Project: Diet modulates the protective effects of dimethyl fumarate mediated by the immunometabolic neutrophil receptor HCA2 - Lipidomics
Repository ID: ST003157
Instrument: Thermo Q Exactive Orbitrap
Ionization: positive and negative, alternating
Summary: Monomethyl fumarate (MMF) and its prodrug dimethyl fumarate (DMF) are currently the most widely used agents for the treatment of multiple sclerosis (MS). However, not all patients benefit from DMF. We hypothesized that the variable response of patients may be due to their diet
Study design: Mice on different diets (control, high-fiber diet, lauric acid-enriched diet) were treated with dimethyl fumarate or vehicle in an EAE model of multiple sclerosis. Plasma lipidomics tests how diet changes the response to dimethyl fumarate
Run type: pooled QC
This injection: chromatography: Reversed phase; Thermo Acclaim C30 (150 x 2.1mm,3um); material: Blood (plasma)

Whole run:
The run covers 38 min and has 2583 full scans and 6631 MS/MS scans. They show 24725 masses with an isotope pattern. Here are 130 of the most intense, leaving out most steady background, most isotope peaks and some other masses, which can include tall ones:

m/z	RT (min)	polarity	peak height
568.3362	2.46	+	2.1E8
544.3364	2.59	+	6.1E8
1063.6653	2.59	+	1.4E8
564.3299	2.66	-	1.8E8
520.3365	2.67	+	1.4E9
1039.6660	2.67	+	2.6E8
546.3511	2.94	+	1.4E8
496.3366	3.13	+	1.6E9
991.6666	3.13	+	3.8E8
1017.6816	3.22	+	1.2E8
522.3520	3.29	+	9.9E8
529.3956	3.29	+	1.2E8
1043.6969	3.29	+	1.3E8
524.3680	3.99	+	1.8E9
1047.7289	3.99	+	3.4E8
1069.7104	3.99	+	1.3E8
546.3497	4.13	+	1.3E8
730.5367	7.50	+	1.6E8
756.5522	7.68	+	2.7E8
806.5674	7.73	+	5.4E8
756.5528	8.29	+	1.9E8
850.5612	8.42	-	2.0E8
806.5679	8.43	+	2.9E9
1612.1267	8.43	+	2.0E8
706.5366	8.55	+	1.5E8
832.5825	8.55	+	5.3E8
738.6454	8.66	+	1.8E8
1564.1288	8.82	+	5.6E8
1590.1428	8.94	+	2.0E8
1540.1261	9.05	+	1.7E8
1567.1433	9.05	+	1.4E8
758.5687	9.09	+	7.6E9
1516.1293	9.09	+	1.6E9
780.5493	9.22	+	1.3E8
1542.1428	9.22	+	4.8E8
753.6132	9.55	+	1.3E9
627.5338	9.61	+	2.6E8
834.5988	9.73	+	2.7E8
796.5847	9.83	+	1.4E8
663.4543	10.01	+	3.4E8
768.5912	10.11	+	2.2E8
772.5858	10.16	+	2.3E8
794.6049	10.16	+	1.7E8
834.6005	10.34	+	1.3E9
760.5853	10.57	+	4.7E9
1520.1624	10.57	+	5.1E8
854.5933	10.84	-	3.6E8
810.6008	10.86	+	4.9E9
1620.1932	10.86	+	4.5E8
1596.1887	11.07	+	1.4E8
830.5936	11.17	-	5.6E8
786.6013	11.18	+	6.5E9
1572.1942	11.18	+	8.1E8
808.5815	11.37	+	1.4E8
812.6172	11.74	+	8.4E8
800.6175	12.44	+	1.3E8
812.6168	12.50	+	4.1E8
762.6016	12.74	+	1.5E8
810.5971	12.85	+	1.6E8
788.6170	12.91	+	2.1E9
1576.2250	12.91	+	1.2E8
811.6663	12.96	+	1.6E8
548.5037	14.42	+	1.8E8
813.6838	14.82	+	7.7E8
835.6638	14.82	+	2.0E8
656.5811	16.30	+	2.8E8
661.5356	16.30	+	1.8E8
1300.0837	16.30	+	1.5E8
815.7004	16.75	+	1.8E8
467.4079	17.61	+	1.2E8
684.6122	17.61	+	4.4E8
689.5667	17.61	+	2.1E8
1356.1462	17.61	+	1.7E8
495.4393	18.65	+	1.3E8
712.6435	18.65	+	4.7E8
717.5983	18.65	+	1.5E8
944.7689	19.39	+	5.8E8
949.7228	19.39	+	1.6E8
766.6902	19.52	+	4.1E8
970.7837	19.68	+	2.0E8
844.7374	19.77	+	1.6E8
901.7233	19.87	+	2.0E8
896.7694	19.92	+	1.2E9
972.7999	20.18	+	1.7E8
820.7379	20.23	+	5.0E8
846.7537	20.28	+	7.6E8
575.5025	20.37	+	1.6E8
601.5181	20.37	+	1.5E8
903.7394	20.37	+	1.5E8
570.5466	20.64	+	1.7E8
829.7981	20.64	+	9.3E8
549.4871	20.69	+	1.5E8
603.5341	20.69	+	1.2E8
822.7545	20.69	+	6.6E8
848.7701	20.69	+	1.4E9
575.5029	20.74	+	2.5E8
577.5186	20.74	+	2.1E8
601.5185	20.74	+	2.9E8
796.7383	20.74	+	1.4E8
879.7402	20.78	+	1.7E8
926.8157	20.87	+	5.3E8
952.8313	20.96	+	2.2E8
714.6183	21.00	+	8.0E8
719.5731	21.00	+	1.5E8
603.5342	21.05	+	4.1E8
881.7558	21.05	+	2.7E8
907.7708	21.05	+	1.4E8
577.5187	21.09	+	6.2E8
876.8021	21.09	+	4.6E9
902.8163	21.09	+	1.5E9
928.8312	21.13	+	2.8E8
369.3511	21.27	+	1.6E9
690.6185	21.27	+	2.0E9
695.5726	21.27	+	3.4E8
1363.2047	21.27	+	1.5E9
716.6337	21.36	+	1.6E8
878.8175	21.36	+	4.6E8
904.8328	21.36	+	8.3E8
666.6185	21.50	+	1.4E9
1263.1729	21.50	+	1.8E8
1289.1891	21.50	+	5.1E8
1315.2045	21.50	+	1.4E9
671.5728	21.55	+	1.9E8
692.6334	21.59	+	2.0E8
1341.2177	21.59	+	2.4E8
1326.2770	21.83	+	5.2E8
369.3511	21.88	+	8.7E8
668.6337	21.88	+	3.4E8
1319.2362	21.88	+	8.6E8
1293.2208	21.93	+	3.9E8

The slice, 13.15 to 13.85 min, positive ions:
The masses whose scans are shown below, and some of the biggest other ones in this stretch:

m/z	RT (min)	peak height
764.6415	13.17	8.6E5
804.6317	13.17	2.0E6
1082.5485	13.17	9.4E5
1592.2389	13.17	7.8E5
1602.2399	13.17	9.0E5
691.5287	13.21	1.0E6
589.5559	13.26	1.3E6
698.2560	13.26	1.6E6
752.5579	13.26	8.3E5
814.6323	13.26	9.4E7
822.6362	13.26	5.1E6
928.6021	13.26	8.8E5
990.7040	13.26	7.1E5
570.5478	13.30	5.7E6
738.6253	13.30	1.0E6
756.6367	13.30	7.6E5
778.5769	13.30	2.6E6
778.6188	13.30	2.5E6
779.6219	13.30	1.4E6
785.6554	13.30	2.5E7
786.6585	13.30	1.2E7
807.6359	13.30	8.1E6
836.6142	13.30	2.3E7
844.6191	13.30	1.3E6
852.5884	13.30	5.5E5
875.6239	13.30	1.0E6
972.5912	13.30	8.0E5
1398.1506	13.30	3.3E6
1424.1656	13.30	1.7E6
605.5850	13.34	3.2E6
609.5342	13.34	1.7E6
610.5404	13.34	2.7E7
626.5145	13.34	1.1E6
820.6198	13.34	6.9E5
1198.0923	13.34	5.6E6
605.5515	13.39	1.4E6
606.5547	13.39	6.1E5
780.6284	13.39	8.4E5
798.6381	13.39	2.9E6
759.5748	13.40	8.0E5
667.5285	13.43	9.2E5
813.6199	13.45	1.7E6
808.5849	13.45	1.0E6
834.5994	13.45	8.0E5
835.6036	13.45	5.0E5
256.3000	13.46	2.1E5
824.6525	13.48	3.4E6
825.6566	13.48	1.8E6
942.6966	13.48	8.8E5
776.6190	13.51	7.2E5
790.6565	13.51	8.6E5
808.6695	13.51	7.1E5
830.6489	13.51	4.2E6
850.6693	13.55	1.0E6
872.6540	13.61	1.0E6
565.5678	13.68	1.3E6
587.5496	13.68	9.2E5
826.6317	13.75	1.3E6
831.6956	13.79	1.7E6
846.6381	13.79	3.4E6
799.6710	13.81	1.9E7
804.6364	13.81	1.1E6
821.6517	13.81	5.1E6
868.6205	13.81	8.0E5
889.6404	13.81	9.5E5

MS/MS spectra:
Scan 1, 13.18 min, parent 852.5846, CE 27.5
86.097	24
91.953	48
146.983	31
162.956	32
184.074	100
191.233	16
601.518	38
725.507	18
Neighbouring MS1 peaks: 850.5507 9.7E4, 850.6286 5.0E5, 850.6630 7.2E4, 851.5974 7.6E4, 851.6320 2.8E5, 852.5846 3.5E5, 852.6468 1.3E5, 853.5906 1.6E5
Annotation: Probably PC 38:2, C46H88NO8P, as [M+K]+. Another ion of the same compound would help confirm this. Estimated probability 0.78.
Peaks: 86.097 C5H12N+; 162.956 C2H5KO4P+; 601.518 C39H69O4+; 725.507 C43H75KO4P+

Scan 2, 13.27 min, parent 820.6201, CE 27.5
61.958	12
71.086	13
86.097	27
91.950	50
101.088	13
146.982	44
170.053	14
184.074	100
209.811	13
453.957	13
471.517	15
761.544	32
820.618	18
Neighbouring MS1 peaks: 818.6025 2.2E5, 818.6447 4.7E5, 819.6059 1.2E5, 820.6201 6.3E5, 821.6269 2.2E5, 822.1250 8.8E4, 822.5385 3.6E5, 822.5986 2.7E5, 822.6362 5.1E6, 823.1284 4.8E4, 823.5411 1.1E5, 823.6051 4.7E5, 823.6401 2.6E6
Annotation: Likely formula C48H86NO7P ([M+H]+, ion C48H87NO7P+).

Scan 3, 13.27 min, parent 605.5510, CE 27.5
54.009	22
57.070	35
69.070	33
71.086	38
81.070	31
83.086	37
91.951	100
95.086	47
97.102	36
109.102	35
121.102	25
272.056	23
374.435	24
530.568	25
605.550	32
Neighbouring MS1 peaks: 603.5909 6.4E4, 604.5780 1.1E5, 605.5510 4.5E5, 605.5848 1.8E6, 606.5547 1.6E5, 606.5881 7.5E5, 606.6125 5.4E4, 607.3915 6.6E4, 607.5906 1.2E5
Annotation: Tentative composition C39H73O4+. A better scan would help confirm this. Estimated probability 0.70. The spectrum may be mixed.
Peaks: 57.070 C4H9+; 69.070 C5H9+; 71.086 C5H11+; 81.070 C6H9+; 83.086 C6H11+; 95.086 C7H11+; 97.102 C7H13+; 109.102 C8H13+; 121.102 C9H13+; 605.550 C39H73O4+ (precursor)

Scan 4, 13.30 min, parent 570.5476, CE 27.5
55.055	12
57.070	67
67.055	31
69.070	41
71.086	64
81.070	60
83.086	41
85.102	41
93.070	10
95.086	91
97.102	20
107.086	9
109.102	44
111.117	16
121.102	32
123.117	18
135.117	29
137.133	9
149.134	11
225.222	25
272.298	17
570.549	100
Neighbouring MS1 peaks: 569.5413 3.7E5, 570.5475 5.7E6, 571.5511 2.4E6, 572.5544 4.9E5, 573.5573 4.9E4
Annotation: Formula candidates: C35H72NO4+ 0.70. Assuming C35H72NO4+: fragments: 272.298 C17H38NO+, 225.222 C15H29O+, 149.134 C11H17+, 137.133 C10H17+, 135.117 C10H15+, 123.117 C9H15+, 121.102 C9H13+, 111.117 C8H15+, 109.102 C8H13+, 107.086 C8H11+, 97.102 C7H13+, 95.086 C7H11+, 93.070 C7H9+, 85.102 C6H13+, 83.086 C6H11+, 81.070 C6H9+, 71.086 C5H11+, 69.070 C5H9+, 67.055 C5H7+, 57.070 C4H9+, 55.055 C4H7+. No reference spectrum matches.

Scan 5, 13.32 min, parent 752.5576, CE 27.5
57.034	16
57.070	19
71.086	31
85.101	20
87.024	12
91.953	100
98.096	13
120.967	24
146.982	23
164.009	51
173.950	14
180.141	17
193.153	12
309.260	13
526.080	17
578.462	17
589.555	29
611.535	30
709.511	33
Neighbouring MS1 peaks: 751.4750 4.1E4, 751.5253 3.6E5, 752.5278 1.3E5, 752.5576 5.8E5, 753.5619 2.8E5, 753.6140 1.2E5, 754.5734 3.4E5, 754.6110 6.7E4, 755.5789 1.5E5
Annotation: Small ions: 98.096 C6H12N+, 85.101 C6H13+, 71.086 C5H11+, 57.070 C4H9+, 57.034 C3H5O+. Formula: undetermined. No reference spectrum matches.

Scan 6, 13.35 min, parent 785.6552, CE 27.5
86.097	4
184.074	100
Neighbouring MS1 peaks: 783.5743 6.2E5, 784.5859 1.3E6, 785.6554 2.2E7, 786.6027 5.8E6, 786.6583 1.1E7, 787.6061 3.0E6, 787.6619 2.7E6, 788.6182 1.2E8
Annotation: Probably SM 40:2;O2, C45H89N2O6P, as [M+H]+. Estimated probability 0.86.
Peaks: 86.097 C5H12N+; 184.074 C5H15NO4P+

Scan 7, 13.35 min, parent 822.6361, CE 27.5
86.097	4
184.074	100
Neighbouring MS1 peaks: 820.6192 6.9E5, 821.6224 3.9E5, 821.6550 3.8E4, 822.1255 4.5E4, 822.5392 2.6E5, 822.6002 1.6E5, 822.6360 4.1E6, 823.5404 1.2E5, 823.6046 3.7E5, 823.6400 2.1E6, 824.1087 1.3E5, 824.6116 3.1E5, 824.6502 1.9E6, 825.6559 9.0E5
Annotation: ether phosphatidylcholine; PC O-40:5; C48H88NO7P; [M+H]+.
Peaks: 86.097 C5H12N+; 184.074 C5H15NO4P+

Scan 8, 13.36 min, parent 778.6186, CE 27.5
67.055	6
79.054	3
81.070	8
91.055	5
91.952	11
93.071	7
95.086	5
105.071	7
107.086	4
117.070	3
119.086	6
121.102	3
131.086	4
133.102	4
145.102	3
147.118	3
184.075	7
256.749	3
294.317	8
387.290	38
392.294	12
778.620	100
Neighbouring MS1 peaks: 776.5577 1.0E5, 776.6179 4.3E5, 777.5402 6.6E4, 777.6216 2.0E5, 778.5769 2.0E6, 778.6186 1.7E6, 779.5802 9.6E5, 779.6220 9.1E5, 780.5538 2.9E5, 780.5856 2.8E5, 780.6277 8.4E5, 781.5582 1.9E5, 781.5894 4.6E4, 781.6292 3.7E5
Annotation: Probably PC 35:0, C43H86NO8P, as [M+H]+. What was isolated is the M+2 isotope of that ion. Estimated probability 0.73. The spectrum may be mixed.

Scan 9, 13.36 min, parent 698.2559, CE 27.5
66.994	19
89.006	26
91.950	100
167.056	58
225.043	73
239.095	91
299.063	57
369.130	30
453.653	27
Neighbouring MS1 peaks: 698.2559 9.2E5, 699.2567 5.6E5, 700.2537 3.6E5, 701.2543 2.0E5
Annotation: Reads as siloxane background ion. Estimated probability 0.95.

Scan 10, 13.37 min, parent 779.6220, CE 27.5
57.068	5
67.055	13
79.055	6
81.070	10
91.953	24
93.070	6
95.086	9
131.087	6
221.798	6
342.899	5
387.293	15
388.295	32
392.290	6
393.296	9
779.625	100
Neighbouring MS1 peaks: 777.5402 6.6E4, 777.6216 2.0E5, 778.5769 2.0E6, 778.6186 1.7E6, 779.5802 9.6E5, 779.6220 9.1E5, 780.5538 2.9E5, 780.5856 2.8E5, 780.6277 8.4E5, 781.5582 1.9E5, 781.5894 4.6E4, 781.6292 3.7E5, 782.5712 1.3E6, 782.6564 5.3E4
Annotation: Tentative composition C42H88N2O8P+. Another ion of the same compound would help confirm this. Estimated probability 0.65. The spectrum may be mixed.
Peaks: 67.055 C5H7+; 79.055 C6H7+; 81.070 C6H9+; 93.070 C7H9+; 95.086 C7H11+; 131.087 C10H11+; 779.625 C42H88N2O8P+ (precursor)

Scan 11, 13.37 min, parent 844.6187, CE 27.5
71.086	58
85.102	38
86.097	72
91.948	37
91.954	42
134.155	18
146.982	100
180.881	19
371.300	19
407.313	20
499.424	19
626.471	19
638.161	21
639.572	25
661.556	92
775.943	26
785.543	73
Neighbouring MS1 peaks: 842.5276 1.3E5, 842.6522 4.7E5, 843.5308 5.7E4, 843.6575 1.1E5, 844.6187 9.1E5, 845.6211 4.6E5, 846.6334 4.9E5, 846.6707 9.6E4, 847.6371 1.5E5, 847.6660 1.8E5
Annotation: Appears at about the same time as scan 7, and together they fit one molecule, C48H88NO7P, as [M+H]+ there and [M+Na]+ here. So this ion is probably C48H88NNaO7P+.
Peaks: 71.086 C5H11+; 85.102 C6H13+; 86.097 C5H12N+; 146.982 C2H5NaO4P+; 407.313 C23H44NaO4+; 499.424 C28H61NaO3P+; 626.471 C37H66NNaO3P+; 785.543 C45H79NaO7P+ (C3H9N lost)

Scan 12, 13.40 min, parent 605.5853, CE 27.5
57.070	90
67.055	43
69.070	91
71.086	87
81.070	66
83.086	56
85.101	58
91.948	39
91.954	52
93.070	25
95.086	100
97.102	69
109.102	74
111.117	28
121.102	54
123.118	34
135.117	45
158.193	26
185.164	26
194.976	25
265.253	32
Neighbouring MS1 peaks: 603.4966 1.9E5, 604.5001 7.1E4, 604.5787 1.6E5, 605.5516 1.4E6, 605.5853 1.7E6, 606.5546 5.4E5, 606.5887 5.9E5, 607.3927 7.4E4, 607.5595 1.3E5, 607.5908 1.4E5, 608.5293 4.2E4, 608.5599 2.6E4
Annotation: Formula candidates: C40H77O3+ 0.59. The first would be C40H76O3 as [M+H]+. Assuming C40H77O3+: peaks explained: 265.253 C18H33O+, 135.117 C10H15+, 123.118 C9H15+, 121.102 C9H13+, 111.117 C8H15+, 109.102 C8H13+, 97.102 C7H13+, 95.086 C7H11+, 93.070 C7H9+, 85.101 C6H13+, 83.086 C6H11+, 81.070 C6H9+, 71.086 C5H11+, 69.070 C5H9+, 67.055 C5H7+, 57.070 C4H9+. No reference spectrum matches.

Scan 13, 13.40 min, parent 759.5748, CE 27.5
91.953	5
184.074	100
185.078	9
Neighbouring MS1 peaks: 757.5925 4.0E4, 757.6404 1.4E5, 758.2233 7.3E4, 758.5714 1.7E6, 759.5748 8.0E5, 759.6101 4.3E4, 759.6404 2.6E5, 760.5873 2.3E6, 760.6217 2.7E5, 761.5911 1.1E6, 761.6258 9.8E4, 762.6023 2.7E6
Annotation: Probably PC 34:2, C42H80NO8P, as [M+H]+. What was isolated is the M+1 isotope of that ion. Estimated probability 0.82.

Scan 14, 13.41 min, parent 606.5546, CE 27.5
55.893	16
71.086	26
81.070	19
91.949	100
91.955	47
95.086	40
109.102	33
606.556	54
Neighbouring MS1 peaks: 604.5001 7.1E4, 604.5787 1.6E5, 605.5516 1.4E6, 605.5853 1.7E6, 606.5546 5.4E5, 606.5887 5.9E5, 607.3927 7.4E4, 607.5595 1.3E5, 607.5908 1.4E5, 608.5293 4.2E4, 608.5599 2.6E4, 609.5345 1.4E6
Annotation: Tentative composition C39H73O4+. What was isolated is the M+1 isotope of that ion. The spectrum may be mixed.

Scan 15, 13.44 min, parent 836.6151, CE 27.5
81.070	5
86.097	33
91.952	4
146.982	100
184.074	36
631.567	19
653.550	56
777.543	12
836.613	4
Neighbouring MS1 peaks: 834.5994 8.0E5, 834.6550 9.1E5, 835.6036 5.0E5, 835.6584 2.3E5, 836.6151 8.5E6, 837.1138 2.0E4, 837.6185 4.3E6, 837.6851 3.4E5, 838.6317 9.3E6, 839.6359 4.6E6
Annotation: This mass peaks at the same time as that of scan 1, and together they fit one molecule, C46H88NO8P, as [M+K]+ there and [M+Na]+ here. So this ion is probably C46H88NNaO8P+.
Peaks: 81.070 C6H9+; 86.097 C5H12N+; 146.982 C2H5NaO4P+; 777.543 C43H79NaO8P+ (C3H9N lost); 836.613 C46H88NNaO8P+ (precursor)

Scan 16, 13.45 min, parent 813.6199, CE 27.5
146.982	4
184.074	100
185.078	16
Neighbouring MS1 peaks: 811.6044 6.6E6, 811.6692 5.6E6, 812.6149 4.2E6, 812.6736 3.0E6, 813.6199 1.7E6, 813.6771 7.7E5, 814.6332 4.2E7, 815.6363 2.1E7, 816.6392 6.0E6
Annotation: Probably PC 38:3, C46H86NO8P, as [M+H]+. What was isolated is the M+1 isotope of that ion. Estimated probability 0.83.

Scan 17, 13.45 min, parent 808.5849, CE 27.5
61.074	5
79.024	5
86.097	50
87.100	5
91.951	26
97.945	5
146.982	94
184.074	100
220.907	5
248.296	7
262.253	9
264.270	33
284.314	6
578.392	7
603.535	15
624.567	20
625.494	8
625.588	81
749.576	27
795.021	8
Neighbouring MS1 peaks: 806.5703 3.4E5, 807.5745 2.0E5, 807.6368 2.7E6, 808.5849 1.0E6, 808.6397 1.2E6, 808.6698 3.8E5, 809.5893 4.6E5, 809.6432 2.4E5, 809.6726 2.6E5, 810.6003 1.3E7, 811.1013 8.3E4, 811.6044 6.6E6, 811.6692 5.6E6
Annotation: Likely formula C46H82NO8P ([M+H]+, ion C46H83NO8P+). Estimated probability 0.71. Likely class: Glycerophospholipids. A better scan would help confirm this. The spectrum may be mixed.
Peaks: 86.097 C5H12N+; 184.074 C5H15NO4P+; 262.253 C18H32N+; 264.270 C18H34N+; 603.535 C39H71O4+; 749.576 C44H80NO6P+•

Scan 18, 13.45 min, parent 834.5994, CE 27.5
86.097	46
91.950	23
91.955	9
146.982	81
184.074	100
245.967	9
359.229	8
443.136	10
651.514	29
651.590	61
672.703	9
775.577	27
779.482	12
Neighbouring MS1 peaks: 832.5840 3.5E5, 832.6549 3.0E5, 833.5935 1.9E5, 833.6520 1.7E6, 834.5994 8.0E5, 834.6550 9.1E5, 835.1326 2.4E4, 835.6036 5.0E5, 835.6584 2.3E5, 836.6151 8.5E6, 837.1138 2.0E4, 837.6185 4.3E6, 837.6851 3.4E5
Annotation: Probably PC 40:6, C48H84NO8P, as [M+H]+. Estimated probability 0.78. The spectrum may be mixed.
Peaks: 86.097 C5H12N+; 184.074 C5H15NO4P+

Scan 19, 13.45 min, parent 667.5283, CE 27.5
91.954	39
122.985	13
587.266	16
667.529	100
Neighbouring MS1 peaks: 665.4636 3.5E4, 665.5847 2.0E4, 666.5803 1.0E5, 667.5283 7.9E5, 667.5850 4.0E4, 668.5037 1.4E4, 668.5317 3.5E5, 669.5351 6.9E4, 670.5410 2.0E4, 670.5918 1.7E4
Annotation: Tentative composition C41H72NaO5+. Another ion of the same compound would help confirm this.

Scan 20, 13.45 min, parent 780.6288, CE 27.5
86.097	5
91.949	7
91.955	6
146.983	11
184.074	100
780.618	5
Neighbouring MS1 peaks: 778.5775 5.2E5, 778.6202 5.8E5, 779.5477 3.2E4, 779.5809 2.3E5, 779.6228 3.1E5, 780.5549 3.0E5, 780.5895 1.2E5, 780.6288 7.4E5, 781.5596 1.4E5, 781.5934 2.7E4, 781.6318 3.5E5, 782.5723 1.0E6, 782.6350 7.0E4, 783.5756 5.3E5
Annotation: A weak lead: PC O-38:3, C46H88NO7P, [M+H-H2O]+. Another ion of the same compound would help confirm this. Estimated probability 0.55.
Peaks: 86.097 C5H12N+; 184.074 C5H15NO4P+

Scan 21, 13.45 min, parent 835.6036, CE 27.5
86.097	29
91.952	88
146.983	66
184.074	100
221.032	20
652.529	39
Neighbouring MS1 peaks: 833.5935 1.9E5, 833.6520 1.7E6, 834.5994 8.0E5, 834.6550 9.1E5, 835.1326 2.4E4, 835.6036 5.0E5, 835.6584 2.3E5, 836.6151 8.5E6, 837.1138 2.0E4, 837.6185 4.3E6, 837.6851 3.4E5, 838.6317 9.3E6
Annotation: Tentative composition C48H85NO8P+. What was isolated is the M+1 isotope of that ion.

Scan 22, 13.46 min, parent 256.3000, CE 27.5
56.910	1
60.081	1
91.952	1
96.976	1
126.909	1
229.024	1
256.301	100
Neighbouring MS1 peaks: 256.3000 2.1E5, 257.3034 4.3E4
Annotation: Composition C17H38N+; not identified further.

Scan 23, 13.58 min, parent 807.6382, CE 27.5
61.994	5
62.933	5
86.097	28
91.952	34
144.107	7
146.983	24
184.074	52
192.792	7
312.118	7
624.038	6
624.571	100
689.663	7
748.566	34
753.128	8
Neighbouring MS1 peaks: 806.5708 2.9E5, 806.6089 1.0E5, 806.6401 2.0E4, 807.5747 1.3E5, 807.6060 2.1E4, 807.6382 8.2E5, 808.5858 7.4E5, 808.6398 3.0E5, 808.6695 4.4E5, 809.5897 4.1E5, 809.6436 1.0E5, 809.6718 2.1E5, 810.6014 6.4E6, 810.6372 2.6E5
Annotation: This mass peaks at the same time as that of scan 6, and together they fit one molecule, C45H89N2O6P, as [M+H]+ there and [M+Na]+ here. A weak lead: SM 40:2;O2, C45H89N2O6P, [M+Na]+. Estimated probability 0.50.
Peaks: 86.097 C5H12N+; 146.983 C2H5NaO4P+; 748.566 C42H80NNaO6P+ (C3H9N lost)

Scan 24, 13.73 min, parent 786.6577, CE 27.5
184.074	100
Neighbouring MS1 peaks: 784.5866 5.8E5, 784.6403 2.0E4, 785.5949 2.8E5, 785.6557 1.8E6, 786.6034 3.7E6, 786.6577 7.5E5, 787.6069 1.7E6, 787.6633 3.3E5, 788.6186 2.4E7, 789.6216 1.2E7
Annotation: Probably SM 40:2;O2, C45H89N2O6P, as [M+H]+. What was isolated is the M+1 isotope of that ion. Estimated probability 0.89. The spectrum may be mixed.

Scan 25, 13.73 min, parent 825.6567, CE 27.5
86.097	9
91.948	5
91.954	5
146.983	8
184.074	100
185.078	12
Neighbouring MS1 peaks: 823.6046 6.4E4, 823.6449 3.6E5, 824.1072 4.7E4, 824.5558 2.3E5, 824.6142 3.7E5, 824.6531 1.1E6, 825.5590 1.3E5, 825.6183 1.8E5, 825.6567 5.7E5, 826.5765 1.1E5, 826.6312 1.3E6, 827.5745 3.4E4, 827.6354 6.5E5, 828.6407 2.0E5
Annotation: Probably PC O-40:4, C48H90NO7P, as [M+H]+. What was isolated is the M+1 isotope of that ion. Estimated probability 0.87.

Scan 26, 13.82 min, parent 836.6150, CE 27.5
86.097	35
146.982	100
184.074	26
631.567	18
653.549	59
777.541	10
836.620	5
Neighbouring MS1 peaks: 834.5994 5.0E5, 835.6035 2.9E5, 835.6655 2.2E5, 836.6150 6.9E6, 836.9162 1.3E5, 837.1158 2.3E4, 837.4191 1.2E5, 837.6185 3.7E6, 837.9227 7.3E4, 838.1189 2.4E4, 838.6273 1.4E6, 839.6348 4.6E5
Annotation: This mass peaks at the same time as that of scan 1, and together they fit one molecule, C46H88NO8P, as [M+K]+ there and [M+Na]+ here. So this ion is probably C46H88NNaO8P+.
Peaks: 86.097 C5H12N+; 146.982 C2H5NaO4P+; 777.541 C43H79NaO8P+ (C3H9N lost); 836.620 C46H88NNaO8P+ (precursor)

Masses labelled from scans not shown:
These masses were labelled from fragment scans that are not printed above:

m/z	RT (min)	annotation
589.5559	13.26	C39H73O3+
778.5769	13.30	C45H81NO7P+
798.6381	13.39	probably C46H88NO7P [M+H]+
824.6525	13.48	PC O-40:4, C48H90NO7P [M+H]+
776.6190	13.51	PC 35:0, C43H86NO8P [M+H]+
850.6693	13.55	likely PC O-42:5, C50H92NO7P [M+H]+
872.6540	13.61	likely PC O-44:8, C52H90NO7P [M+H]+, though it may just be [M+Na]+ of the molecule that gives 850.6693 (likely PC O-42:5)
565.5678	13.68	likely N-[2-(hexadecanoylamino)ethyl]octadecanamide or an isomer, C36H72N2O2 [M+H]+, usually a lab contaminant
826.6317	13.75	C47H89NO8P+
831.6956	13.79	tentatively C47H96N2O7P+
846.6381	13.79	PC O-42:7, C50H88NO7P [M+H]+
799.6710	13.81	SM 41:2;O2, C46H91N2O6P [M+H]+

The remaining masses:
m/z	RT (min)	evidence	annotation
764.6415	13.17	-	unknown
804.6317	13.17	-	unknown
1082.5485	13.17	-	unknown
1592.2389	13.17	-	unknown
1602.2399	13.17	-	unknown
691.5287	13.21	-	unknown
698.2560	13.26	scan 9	probably a siloxane background ion
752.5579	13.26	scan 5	unknown
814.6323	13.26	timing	probably [M+H]+ of the molecule that gives 852.5884 (likely PC 38:2)
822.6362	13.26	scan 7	PC O-40:5, C48H88NO7P [M+H]+
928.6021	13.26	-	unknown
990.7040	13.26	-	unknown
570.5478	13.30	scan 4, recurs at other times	unknown (perhaps background, or a peak's tail)
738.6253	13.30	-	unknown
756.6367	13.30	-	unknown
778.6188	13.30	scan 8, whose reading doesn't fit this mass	unknown
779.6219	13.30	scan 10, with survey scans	probably an isotope peak of 778.6188, and not the ion that its scan alone suggests
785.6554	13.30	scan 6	likely SM 40:2;O2, C45H89N2O6P [M+H]+
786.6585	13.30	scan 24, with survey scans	probably an isotope peak of 785.6554
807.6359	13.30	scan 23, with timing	probably [M+Na]+ of the molecule that gives 785.6554 (likely SM 40:2;O2)
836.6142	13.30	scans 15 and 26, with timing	probably [M+Na]+ of the molecule that gives 852.5884 (likely PC 38:2)
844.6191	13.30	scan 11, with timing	probably [M+Na]+ of the molecule that gives 822.6362 (PC O-40:5)
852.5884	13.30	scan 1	likely PC 38:2, C46H88NO8P [M+K]+
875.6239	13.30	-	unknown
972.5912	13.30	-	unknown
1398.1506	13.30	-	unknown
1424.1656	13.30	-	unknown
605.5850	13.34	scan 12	unknown
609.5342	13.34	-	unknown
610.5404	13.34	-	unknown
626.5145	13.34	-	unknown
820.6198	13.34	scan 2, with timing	probably C48H86NO7P [M+H]+, though it may just be [M+Na]+ of the molecule that gives 798.6381 (C46H88NO7P)
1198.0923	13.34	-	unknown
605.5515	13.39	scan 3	tentatively C39H73O4+ (the spectrum may be mixed)
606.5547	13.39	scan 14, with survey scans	probably an isotope peak of 605.5515
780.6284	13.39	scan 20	tentatively PC O-38:3, C46H88NO7P [M+H-H2O]+
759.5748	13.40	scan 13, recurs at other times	perhaps an isotope peak of C42H81NO8P+ (perhaps background, or a peak's tail)
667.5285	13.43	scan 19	tentatively C41H72NaO5+
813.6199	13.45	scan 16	perhaps an isotope peak of C46H87NO8P+
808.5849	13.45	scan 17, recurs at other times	probably C46H82NO8P [M+H]+ (the spectrum may be mixed) (perhaps background, or a peak's tail)
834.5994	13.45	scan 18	likely PC 40:6, C48H84NO8P [M+H]+ (the spectrum may be mixed)
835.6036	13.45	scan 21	perhaps an isotope peak of C48H85NO8P+
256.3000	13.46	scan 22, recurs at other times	probably C17H38N+ (perhaps background, or a peak's tail)
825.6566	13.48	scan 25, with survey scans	probably an isotope peak of 824.6525
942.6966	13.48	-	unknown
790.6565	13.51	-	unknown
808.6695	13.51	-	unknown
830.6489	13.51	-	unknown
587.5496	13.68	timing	probably [M+Na]+ of the molecule that gives 565.5678 (likely N-[2-(hexadecanoylamino)ethyl]octadecanamide or an isomer), usually a lab contaminant
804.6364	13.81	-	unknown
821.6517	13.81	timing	probably [M+Na]+ of the molecule that gives 799.6710 (SM 41:2;O2)
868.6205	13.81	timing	probably [M+Na]+ of the molecule that gives 846.6381 (PC O-42:7)
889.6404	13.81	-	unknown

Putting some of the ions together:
- At 13.26 min, 2 masses probably come from one molecule, PC O-40:5 (C48H88NO7P): 822.6362 [M+H]+ and 844.6191 [M+Na]+.
- At 13.30 min, 2 masses probably come from one molecule, likely SM 40:2;O2 (C45H89N2O6P): 785.6554 [M+H]+ and 807.6359 [M+Na]+.
- At 13.30 min, 3 masses probably come from one molecule, likely PC 38:2 (C46H88NO8P): 852.5884 [M+K]+, 814.6323 [M+H]+ and 836.6142 [M+Na]+.
- At 13.68 min, 2 masses probably come from one molecule, likely N-[2-(hexadecanoylamino)ethyl]octadecanamide or an isomer (C36H72N2O2), usually a lab contaminant: 565.5678 [M+H]+ and 587.5496 [M+Na]+.
- At 13.79 min, 2 masses probably come from one molecule, PC O-42:7 (C50H88NO7P): 846.6381 [M+H]+ and 868.6205 [M+Na]+.
- At 13.81 min, 2 masses probably come from one molecule, SM 41:2;O2 (C46H91N2O6P): 799.6710 [M+H]+ and 821.6517 [M+Na]+.